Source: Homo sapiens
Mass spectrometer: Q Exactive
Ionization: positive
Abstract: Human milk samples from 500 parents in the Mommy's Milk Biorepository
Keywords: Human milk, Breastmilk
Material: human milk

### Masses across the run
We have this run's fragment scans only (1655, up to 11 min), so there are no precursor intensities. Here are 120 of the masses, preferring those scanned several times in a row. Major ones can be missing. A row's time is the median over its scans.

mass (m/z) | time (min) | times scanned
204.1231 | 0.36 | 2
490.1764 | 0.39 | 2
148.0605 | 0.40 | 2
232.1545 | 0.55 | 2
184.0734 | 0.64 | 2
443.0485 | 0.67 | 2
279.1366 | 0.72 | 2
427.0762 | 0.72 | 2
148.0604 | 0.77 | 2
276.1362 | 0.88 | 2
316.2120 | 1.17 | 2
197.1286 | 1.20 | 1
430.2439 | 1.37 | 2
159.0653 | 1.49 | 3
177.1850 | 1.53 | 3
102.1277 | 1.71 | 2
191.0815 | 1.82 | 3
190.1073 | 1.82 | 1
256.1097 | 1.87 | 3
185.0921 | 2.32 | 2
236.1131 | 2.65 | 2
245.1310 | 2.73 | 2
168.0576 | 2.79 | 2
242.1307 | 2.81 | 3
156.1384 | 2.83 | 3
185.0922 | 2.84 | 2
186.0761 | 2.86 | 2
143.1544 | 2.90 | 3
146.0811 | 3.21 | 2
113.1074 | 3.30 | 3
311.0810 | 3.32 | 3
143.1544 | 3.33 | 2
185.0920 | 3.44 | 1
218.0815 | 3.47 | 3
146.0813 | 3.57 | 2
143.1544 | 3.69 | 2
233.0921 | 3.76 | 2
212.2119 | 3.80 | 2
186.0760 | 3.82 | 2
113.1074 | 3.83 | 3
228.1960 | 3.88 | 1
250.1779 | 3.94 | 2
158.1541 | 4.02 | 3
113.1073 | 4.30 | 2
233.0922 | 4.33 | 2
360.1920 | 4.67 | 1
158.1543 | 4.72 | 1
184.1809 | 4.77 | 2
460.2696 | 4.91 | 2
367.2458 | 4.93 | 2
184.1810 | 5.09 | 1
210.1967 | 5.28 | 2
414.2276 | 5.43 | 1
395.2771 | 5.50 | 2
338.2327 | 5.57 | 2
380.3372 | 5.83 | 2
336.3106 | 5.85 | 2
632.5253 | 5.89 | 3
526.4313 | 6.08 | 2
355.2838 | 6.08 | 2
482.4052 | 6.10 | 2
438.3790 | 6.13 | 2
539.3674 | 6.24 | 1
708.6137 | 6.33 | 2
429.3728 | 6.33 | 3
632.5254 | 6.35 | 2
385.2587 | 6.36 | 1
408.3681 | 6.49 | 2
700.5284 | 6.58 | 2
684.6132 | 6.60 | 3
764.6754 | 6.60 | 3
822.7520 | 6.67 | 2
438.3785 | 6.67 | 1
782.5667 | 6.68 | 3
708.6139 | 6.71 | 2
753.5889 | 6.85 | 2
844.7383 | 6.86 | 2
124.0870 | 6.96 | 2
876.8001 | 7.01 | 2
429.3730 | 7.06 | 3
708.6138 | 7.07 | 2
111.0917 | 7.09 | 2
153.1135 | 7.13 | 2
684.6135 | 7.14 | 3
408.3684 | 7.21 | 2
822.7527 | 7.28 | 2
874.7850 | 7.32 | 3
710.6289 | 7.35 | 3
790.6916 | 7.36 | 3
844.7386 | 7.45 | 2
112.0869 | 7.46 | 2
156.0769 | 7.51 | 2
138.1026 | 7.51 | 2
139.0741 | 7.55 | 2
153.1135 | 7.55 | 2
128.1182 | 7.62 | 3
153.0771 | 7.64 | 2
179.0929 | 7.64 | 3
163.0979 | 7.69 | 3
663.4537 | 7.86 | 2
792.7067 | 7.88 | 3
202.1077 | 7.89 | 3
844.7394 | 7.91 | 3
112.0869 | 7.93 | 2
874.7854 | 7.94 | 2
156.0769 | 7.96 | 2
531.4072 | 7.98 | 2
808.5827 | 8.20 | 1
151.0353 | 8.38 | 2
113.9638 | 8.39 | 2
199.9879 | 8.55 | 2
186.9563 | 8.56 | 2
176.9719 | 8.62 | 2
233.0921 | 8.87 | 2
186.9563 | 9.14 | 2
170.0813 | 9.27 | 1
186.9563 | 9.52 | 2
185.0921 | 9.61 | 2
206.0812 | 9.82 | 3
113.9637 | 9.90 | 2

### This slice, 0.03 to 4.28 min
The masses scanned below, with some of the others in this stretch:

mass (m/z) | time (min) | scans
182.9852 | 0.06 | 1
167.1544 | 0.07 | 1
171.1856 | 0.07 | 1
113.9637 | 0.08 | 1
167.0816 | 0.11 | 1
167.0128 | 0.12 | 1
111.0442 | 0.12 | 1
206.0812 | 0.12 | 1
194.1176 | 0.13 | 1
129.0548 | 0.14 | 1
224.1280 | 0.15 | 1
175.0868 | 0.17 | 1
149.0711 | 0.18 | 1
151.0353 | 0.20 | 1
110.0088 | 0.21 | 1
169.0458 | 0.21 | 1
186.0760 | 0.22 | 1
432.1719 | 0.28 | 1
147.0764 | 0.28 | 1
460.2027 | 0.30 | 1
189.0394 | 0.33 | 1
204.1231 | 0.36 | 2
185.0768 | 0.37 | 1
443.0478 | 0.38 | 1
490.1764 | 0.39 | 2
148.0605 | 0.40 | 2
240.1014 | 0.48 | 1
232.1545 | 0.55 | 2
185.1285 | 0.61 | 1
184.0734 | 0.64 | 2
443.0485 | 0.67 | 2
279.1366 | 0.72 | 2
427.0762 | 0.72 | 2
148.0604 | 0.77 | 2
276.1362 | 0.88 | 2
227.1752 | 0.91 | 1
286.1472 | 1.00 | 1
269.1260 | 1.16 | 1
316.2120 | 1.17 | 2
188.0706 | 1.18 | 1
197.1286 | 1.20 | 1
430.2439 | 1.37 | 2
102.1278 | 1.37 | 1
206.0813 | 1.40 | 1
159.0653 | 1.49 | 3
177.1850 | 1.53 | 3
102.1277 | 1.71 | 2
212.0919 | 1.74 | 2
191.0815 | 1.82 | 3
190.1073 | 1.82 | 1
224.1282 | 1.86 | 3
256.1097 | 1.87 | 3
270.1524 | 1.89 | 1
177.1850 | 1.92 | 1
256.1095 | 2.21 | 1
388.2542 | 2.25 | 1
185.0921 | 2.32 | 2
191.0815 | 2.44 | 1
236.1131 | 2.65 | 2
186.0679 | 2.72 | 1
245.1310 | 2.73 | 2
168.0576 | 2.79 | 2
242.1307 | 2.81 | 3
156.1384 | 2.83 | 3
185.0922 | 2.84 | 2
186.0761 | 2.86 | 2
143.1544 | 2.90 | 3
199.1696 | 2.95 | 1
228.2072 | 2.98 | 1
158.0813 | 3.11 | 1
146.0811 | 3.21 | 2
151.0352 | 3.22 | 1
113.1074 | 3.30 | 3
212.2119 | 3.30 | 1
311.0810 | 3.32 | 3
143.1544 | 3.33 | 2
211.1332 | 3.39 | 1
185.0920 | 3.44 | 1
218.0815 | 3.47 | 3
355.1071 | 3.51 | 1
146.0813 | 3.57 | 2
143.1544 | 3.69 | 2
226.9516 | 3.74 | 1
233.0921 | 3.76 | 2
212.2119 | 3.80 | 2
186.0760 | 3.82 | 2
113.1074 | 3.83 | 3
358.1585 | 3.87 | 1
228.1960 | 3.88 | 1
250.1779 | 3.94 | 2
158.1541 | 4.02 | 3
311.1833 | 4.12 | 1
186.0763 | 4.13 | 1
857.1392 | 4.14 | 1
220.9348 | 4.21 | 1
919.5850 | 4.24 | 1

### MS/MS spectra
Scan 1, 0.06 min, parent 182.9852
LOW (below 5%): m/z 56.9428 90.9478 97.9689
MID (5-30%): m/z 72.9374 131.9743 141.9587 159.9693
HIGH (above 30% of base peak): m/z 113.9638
Likely inorganic or metal-containing ion. Estimated probability 0.80.

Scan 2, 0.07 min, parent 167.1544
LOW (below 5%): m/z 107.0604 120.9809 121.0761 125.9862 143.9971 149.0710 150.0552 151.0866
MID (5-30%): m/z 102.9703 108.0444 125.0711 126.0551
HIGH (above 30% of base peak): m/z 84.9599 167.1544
Best ion formula, uncertain: C10H19N2+. The call may need more than this one scan. Some main peaks are unassigned, so the spectrum may be mixed.

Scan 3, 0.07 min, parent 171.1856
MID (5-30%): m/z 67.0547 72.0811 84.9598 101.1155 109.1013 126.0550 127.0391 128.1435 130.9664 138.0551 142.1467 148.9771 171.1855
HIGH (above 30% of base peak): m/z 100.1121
C10H23N2+; most likely C10H22N2 as [M+H]+. No structure assigned. A better scan would help confirm this. Estimated probability 0.84.
Assigned peaks: 171.1855 = C10H23N2+ precursor | 128.1435 = C8H18N+ (loss of C2H5N) | 100.1121 = C6H14N+ (loss of C4H9N) | 72.0811 = C4H10N+ (loss of C6H13N) | 67.0547 = C5H7+

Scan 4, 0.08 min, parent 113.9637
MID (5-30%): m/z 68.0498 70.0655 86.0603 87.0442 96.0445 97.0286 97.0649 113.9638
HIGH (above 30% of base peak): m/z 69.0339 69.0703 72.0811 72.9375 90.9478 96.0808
Reads as iron adduct ion (FeC2H4NO+). A better scan would help confirm this. Estimated probability 0.95.

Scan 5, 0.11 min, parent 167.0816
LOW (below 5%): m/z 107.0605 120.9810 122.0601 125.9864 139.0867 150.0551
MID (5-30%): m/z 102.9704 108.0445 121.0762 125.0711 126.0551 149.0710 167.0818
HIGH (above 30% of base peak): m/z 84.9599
C8H11N2O2+; most likely C8H10N2O2 as [M+H]+. No structure assigned. Some main peaks are unassigned, so the spectrum may be mixed.

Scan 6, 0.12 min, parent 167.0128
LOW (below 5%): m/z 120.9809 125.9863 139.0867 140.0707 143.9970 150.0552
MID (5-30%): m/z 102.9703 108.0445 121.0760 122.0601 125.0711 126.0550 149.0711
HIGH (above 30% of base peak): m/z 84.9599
Reads as calcium adduct ion (CaC5H7N2O2+). Estimated probability 0.65.

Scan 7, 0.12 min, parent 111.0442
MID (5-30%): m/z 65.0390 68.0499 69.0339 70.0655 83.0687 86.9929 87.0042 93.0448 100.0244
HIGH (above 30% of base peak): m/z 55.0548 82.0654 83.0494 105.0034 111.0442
Precursor loses CO to 83.0494, CH2O2 to 65.0390. Low-mass fragments fit 83.0494 C5H7O+, 69.0339 C4H5O+, 65.0390 C5H5+.

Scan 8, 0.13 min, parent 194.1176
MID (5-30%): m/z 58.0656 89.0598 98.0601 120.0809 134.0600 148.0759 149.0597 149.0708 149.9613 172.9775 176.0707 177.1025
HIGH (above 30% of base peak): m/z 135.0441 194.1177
C11H16NO2+; most likely C11H15NO2 as [M+H]+. No structure assigned. Estimated probability 0.85.
Assigned peaks: 194.1177 = C11H16NO2+ precursor | 149.0597 = C9H9O2+ (loss of C2H7N) | 148.0759 = C9H10NO+ (loss of C2H6O) | 135.0441 = C8H7O2+ (loss of C3H9N) | 134.0600 = C8H8NO+ (loss of C3H8O) | 120.0809 = C8H10N+ (loss of C3H6O2) | 98.0601 = C5H8NO+ (loss of C6H8O) | 58.0656 = C3H8N+
Chance of each structure for C11H17NO3 [M+H-H2O]+: isoproterenol, CC(C)NCC(O)c1ccc(O)c(O)c1 17% | something else 83%

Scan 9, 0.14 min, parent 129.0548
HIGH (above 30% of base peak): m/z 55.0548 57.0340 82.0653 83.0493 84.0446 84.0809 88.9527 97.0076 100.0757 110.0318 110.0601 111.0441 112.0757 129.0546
Precursor loses H2O to 111.0441, CH2O2 to 83.0493, C2H2O3 to 55.0548. Low-mass fragments fit 111.0441 C6H7O2+, 84.0446 C4H6NO+, 83.0493 C5H7O+, 57.0340 C3H5O+. Commonly read as 84.0446 (glutamate or glutamine fragment), though other structures fit.

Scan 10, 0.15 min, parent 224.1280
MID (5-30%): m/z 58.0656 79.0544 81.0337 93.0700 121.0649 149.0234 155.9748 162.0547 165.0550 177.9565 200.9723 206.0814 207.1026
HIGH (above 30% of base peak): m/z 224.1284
Precursor loses NH3 to 207.1026, C3H9N to 165.0550. Low-mass fragments fit 121.0649 C8H9O+, 93.0700 C7H9+, 81.0337 C5H5O+, 79.0544 C6H7+, 58.0656 C3H8N+.

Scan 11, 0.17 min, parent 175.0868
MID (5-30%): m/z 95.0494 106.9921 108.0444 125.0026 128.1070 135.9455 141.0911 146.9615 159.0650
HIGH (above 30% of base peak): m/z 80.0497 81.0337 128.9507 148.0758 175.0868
Best ion formula, uncertain: C10H11N2O+. A better scan would help confirm this. Estimated probability 0.80.
Assigned peaks: 175.0868 = C10H11N2O+ precursor | 148.0758 = C9H10NO+ (loss of HCN) | 108.0444 = C6H6NO+ (loss of C4H5N) | 95.0494 = C6H7O+ (loss of C4H4N2) | 81.0337 = C5H5O+ (loss of C5H6N2) | 80.0497 = C5H6N+ (loss of C5H5NO)

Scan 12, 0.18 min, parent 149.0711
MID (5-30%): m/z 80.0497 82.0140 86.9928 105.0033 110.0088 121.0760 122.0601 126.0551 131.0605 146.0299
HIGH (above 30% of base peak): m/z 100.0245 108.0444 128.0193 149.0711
Composition C8H9N2O+; not identified further. A better scan would help confirm this. Some main peaks are unassigned, so the spectrum may be mixed.

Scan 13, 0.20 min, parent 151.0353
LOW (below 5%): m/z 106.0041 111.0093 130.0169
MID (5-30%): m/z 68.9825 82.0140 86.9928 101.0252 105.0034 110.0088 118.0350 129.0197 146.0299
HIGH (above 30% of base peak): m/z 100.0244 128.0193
Reads as magnesium adduct ion (MgC5H7N2O2+). Estimated probability 0.79.

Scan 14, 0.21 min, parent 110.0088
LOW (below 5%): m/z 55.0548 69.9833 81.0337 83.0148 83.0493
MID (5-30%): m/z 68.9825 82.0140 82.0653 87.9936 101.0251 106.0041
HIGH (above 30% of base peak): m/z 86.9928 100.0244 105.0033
Reads as magnesium adduct ion (MgC3H4NO2+). Estimated probability 0.96.

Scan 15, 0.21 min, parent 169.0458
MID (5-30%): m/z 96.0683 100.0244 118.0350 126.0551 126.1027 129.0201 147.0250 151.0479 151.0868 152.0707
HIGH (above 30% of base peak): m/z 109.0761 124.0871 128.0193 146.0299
No confident match or formula.

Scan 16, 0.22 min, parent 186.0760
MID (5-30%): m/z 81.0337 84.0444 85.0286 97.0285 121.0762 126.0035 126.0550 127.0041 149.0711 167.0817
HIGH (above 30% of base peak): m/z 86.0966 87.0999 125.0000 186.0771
Composition C8H12NO4+; not identified further. A better scan would help confirm this.

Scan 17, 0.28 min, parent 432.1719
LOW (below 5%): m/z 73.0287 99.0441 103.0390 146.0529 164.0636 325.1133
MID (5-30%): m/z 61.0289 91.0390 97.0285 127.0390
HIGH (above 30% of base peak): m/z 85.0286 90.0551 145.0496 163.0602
Best ion formula, uncertain: C15H30NO13+. Estimated probability 0.58.
Assigned peaks: 163.0602 = C6H11O5+ | 145.0496 = C6H9O4+ | 127.0390 = C6H7O3+ | 97.0285 = C5H5O2+ | 91.0390 = C3H7O3+ | 85.0286 = C4H5O2+ | 73.0287 = C3H5O2+ | 61.0289 = C2H5O2+

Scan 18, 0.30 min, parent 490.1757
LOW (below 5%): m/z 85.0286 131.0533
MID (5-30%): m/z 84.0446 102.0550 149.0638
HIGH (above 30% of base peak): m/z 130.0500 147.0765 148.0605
Reads as magnesium adduct ion (MgC17H30N4O11+). Estimated probability 0.56.

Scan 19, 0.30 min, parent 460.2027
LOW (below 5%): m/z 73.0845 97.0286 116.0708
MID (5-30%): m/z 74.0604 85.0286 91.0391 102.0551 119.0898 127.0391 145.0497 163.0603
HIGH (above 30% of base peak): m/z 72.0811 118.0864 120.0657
Ranked ion formulas (unconfirmed): C17H34NO13+, score 0.85. If C17H34NO13+: fragment formulas: 163.0603 C6H11O5+, 145.0497 C6H9O4+, 127.0391 C6H7O3+, 97.0286 C5H5O2+, 91.0391 C3H7O3+, 85.0286 C4H5O2+.

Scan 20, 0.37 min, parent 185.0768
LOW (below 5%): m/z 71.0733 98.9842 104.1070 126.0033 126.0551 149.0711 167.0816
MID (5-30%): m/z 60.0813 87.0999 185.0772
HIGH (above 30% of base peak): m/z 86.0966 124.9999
Composition C5H15NO4P+; not identified further. What was isolated is the M+1 isotope of that ion. Estimated probability 0.98.

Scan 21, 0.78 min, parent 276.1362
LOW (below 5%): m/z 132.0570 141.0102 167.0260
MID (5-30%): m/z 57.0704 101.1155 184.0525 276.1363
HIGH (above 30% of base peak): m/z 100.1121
Low-mass fragments fit 100.1121 C6H14N+, 57.0704 C4H9+. Ranked ion formulas (unconfirmed): C12H23NO4P+, score 0.50.

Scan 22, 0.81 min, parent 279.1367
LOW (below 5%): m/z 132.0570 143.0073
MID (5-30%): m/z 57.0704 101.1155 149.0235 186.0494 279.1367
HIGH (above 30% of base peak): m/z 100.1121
Low-mass fragments fit 100.1121 C6H14N+, 57.0704 C4H9+. Ranked ion formulas (unconfirmed): C11H23N2O4S+, score 0.14.

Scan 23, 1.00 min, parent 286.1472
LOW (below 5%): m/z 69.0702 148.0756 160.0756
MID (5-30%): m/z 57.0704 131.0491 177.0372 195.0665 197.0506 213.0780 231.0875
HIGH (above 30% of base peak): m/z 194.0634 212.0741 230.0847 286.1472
C14H24NO3S+; most likely C14H23NO3S as [M+H]+. No structure assigned. Estimated probability 0.84.
Assigned peaks: 286.1472 = C14H24NO3S+ precursor | 230.0847 = C10H16NO3S+ (loss of C4H8) | 212.0741 = C10H14NO2S+ (loss of C4H10O) | 197.0506 = C9H11NO2S+• | 131.0491 = C9H7O+ | 69.0702 = C5H9+ | 57.0704 = C4H9+

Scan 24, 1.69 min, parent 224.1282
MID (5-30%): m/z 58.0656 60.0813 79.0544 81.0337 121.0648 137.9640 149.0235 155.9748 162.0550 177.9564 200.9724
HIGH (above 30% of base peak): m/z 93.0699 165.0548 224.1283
Composition C12H18NO3+; not identified further. Estimated probability 1.00.
Assigned peaks: 224.1283 = C12H18NO3+ precursor | 165.0548 = C9H9O3+ (loss of C3H9N) | 162.0550 = C9H8NO2+ | 121.0648 = C8H9O+ | 93.0699 = C7H9+ | 81.0337 = C5H5O+ | 79.0544 = C6H7+ | 60.0813 = C3H10N+ | 58.0656 = C3H8N+

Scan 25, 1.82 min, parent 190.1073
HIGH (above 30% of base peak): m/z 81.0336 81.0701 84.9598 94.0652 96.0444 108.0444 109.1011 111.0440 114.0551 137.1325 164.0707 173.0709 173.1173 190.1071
Composition C8H16NO4+; not identified further. Estimated probability 0.98.
Assigned peaks: 190.1071 = C8H16NO4+ precursor | 114.0551 = C5H8NO2+ (loss of C3H8O2) | 111.0440 = C6H7O2+ | 108.0444 = C6H6NO+ | 96.0444 = C5H6NO+ | 94.0652 = C6H8N+ | 81.0701 = C6H9+ | 81.0336 = C5H5O+

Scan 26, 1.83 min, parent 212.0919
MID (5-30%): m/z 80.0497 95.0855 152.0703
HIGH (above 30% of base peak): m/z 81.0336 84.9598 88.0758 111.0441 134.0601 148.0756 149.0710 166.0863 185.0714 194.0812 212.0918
Composition C10H14NO4+; not identified further. Estimated probability 0.99.
Assigned peaks: 212.0918 = C10H14NO4+ precursor | 194.0812 = C10H12NO3+ (loss of H2O) | 166.0863 = C9H12NO2+ (loss of CH2O2) | 152.0703 = C8H10NO2+ (loss of C2H4O2) | 148.0756 = C9H10NO+ (loss of CH2O2 + H2O) | 134.0601 = C8H8NO+ (loss of C2H6O3) | 111.0441 = C6H7O2+ | 95.0855 = C7H11+ | 88.0758 = C4H10NO+ | 81.0336 = C5H5O+ | 80.0497 = C5H6N+

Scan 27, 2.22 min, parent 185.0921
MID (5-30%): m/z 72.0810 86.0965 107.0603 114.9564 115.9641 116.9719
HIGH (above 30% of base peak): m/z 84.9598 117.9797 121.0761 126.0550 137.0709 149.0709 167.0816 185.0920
Composition C8H13N2O3+; not identified further. Estimated probability 0.97.
Assigned peaks: 185.0920 = C8H13N2O3+ precursor | 167.0816 = C8H11N2O2+ (loss of H2O) | 149.0709 = C8H9N2O+ (loss of 2 H2O) | 137.0709 = C7H9N2O+ (loss of CH4O2) | 126.0550 = C6H8NO2+ (loss of C2H5NO) | 121.0761 = C7H9N2+ (loss of CH2O2 + H2O) | 107.0603 = C6H7N2+ (loss of C2H6O3) | 86.0965 = C5H12N+ (loss of C3HNO3) | 72.0810 = C4H10N+
Chance of each structure for C8H12N2O3 [M+H]+: 4-pyrazin-2-ylbutane-1,2,3-triol, OCC(O)C(O)Cc1cnccn1 22% | 3-[3-(hydroxymethyl)pyrazin-2-yl]propane-1,2-diol, OCc1nccnc1CC(O)CO 6% | something else 72%

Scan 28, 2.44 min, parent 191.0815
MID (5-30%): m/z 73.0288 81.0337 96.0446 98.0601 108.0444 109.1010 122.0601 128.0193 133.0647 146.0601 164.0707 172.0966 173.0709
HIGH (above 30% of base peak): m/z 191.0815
Composition C10H11N2O2+; not identified further. Estimated probability 0.95.
Assigned peaks: 191.0815 = C10H11N2O2+ precursor | 173.0709 = C10H9N2O+ (loss of H2O) | 164.0707 = C9H10NO2+ (loss of HCN) | 146.0601 = C9H8NO+ (loss of CH3NO) | 133.0647 = C9H9O+ (loss of CH2N2O) | 122.0601 = C7H8NO+ (loss of C3H3NO) | 108.0444 = C6H6NO+ (loss of C4H5NO) | 98.0601 = C5H8NO+ (loss of C5H3NO) | 96.0446 = C5H6NO+ (loss of C5H5NO) | 81.0337 = C5H5O+ | 73.0288 = C3H5O2+

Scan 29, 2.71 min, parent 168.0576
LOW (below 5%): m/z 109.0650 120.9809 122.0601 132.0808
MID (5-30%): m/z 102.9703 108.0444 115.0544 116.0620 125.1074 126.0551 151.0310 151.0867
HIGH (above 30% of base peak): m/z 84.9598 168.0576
Best ion formula, uncertain: C9H11ClN+. The call may need more than this one scan.

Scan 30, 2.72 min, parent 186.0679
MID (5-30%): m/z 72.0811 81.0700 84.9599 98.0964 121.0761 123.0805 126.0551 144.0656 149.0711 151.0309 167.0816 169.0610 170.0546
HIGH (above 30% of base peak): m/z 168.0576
Best ion formula, uncertain: C9H13ClNO+. The call may need more than this one scan. Estimated probability 0.77.
Assigned peaks: 168.0576 = C9H11ClN+ (loss of H2O) | 151.0309 = C9H8Cl+ (loss of H2O + NH3) | 123.0805 = C8H11O+ (loss of CH2ClN) | 98.0964 = C6H12N+ (loss of C3HClO) | 81.0700 = C6H9+ | 72.0811 = C4H10N+

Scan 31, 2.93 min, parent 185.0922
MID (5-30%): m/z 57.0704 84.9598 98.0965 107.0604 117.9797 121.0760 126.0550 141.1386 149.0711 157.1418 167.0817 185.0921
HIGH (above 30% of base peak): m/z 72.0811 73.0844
Composition C8H13N2O3+; not identified further. Estimated probability 1.00.
Assigned peaks: 185.0921 = C8H13N2O3+ precursor | 167.0817 = C8H11N2O2+ (loss of H2O) | 149.0711 = C8H9N2O+ (loss of 2 H2O) | 126.0550 = C6H8NO2+ (loss of C2H5NO) | 121.0760 = C7H9N2+ (loss of CH2O2 + H2O) | 107.0604 = C6H7N2+ (loss of C2H6O3) | 98.0965 = C6H12N+ (loss of C2HNO3) | 72.0811 = C4H10N+ | 57.0704 = C4H9+
Chance of each structure for C8H12N2O3 [M+H]+: 4-pyrazin-2-ylbutane-1,2,3-triol, OCC(O)C(O)Cc1cnccn1 14% | something else 86%

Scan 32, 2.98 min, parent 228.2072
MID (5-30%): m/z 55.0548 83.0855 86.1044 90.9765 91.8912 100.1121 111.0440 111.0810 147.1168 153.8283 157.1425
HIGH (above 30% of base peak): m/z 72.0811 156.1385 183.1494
Composition C12H26N3O+; not identified further. Estimated probability 0.92.
Assigned peaks: 183.1494 = C10H19N2O+ (loss of C2H7N) | 156.1385 = C9H18NO+ (loss of C3H8N2) | 111.0810 = C7H11O+ | 100.1121 = C6H14N+ | 83.0855 = C6H11+ | 72.0811 = C4H10N+ | 55.0548 = C4H7+

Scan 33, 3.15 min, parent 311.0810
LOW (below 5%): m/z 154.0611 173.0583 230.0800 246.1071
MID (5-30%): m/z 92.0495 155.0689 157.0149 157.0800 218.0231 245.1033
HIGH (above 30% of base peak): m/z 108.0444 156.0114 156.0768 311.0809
Level 2: Sulfadimethoxine | C12H14N4O4S | [M+H]+ | COc1cc(NS(=O)(=O)c2ccc(N)cc2)nc(OC)n1 Ambiguous: Sulfadoxine (COc1ncnc(NS(=O)(=O)c2ccc(N)cc2)c1OC) fits too. (Benzene and substituted derivatives).
Assigned peaks: 311.0809 = C12H15N4O4S+ precursor | 245.1033 = C12H13N4O2+ (loss of H2O2S) | 218.0231 = C6H8N3O4S+ (loss of C6H7N) | 156.0768 = C6H10N3O2+ | 156.0114 = C6H6NO2S+ | 154.0611 = C6H8N3O2+ | 108.0444 = C6H6NO+ | 92.0495 = C6H6N+

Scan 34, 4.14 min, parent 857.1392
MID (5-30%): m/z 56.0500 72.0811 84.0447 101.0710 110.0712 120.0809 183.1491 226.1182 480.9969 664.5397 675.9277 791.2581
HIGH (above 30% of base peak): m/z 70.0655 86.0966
Low-mass fragments fit 120.0809 C8H10N+, 110.0712 C5H8N3+, 101.0710 C4H9N2O+, 86.0966 C5H12N+, 84.0447 C4H6NO+, 72.0811 C4H10N+, 70.0655 C4H8N+. Commonly read as 110.0712 (histidine immonium), 86.0966 (leucine or isoleucine immonium), 84.0447 (glutamate or glutamine fragment), though other structures fit.

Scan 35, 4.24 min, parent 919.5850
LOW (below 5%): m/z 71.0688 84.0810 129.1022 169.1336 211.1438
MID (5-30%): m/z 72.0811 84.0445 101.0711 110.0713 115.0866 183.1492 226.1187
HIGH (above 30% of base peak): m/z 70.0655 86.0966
Low-mass fragments fit 115.0866 C5H11N2O+, 110.0713 C5H8N3+, 101.0711 C4H9N2O+, 86.0966 C5H12N+, 84.0445 C4H6NO+, 72.0811 C4H10N+, 70.0655 C4H8N+. Commonly read as 86.0966 (leucine or isoleucine immonium), 84.0445 (glutamate or glutamine fragment), 70.0655 (proline immonium), though other structures fit.

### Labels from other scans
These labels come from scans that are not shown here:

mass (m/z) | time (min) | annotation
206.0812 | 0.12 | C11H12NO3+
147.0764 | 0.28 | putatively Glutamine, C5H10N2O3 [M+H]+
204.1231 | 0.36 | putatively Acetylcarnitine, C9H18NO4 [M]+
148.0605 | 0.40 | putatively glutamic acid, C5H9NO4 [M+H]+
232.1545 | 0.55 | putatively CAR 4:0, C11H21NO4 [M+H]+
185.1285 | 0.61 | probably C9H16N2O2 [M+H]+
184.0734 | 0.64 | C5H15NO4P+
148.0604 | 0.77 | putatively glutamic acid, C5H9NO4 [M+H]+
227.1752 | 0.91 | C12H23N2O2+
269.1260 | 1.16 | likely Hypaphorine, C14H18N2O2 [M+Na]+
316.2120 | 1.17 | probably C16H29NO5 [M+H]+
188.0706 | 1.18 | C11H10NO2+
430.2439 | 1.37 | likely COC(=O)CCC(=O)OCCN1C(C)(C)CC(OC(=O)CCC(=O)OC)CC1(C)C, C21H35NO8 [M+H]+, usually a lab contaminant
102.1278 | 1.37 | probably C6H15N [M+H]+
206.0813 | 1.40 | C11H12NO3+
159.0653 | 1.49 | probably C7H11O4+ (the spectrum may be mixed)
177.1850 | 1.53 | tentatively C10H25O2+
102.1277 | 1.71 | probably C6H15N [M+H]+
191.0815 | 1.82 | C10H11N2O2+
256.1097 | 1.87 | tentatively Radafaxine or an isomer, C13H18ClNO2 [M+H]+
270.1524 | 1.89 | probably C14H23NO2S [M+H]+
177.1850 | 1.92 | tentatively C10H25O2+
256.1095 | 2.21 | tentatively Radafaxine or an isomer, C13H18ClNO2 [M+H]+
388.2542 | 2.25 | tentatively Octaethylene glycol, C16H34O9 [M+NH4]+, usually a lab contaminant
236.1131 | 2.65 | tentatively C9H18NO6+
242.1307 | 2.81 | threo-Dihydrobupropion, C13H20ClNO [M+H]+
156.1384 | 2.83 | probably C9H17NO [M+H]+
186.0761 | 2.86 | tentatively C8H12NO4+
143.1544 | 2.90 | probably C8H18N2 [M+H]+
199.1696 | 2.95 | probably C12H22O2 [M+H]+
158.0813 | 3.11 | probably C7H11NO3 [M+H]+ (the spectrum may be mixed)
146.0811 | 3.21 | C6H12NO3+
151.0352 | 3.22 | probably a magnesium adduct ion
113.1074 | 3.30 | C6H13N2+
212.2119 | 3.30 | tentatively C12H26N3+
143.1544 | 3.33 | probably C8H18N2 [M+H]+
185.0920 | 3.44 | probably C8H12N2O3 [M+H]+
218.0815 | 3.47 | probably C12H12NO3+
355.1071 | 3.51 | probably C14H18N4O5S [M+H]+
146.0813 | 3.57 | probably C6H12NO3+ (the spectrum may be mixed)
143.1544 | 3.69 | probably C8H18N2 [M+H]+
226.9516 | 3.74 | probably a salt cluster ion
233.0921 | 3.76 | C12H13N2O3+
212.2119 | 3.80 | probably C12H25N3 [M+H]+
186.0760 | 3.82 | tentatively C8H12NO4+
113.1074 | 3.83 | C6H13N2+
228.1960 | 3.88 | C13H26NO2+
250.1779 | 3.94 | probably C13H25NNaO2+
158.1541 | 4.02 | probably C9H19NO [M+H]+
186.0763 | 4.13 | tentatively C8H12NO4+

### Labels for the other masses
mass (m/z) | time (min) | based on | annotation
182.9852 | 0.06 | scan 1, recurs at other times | probably an inorganic or metal-containing ion (perhaps background, or a peak's tail)
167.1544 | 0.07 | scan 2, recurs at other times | tentatively C10H19N2+ (the spectrum may be mixed) (perhaps background, or a peak's tail)
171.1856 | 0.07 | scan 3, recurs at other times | probably C10H22N2 [M+H]+ (perhaps background, or a peak's tail)
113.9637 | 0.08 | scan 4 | probably an iron adduct ion
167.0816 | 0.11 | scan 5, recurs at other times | probably C8H10N2O2 [M+H]+ (the spectrum may be mixed) (perhaps background, or a peak's tail)
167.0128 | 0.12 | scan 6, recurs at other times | probably a calcium adduct ion (perhaps background, or a peak's tail)
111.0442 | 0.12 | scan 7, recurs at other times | unassigned (perhaps background, or a peak's tail)
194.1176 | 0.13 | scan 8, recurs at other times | probably C11H15NO2 [M+H]+ (perhaps background, or a peak's tail)
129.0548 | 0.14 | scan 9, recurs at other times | unassigned (perhaps background, or a peak's tail)
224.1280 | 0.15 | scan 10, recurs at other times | unassigned (perhaps background, or a peak's tail)
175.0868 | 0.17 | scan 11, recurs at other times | tentatively C10H11N2O+ (perhaps background, or a peak's tail)
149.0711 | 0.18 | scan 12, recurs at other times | probably C8H9N2O+ (the spectrum may be mixed) (perhaps background, or a peak's tail)
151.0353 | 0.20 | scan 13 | probably a magnesium adduct ion
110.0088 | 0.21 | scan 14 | probably a magnesium adduct ion
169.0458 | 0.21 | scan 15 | unassigned
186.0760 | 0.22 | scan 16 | probably C8H12NO4+
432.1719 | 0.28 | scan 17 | tentatively C15H30NO13+
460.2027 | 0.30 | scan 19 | unassigned
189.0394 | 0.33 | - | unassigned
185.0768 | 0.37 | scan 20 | perhaps an isotope peak of C5H15NO4P+
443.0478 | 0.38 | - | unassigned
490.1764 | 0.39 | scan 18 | probably a magnesium adduct ion
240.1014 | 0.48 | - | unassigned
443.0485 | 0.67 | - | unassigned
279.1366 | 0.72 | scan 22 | unassigned
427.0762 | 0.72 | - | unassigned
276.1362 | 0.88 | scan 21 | unassigned
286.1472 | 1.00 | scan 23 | probably C14H23NO3S [M+H]+
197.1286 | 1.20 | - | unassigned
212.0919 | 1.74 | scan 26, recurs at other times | C10H14NO4+ (perhaps background, or a peak's tail)
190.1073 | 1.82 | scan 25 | C8H16NO4+
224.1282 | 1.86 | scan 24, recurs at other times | C12H18NO3+ (perhaps background, or a peak's tail)
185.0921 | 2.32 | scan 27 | C8H13N2O3+
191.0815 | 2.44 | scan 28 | C10H11N2O2+
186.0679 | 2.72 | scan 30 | tentatively C9H13ClNO+
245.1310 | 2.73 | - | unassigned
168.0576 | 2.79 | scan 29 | tentatively C9H11ClN+
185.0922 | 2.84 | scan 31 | C8H13N2O3+
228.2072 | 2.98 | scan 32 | C12H26N3O+
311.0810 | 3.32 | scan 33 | putatively Sulfadimethoxine or an isomer, C12H14N4O4S [M+H]+, often an added standard
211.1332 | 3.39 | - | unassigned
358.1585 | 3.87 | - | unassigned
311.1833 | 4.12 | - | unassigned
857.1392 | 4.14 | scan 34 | unassigned
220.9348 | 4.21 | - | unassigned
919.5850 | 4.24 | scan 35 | unassigned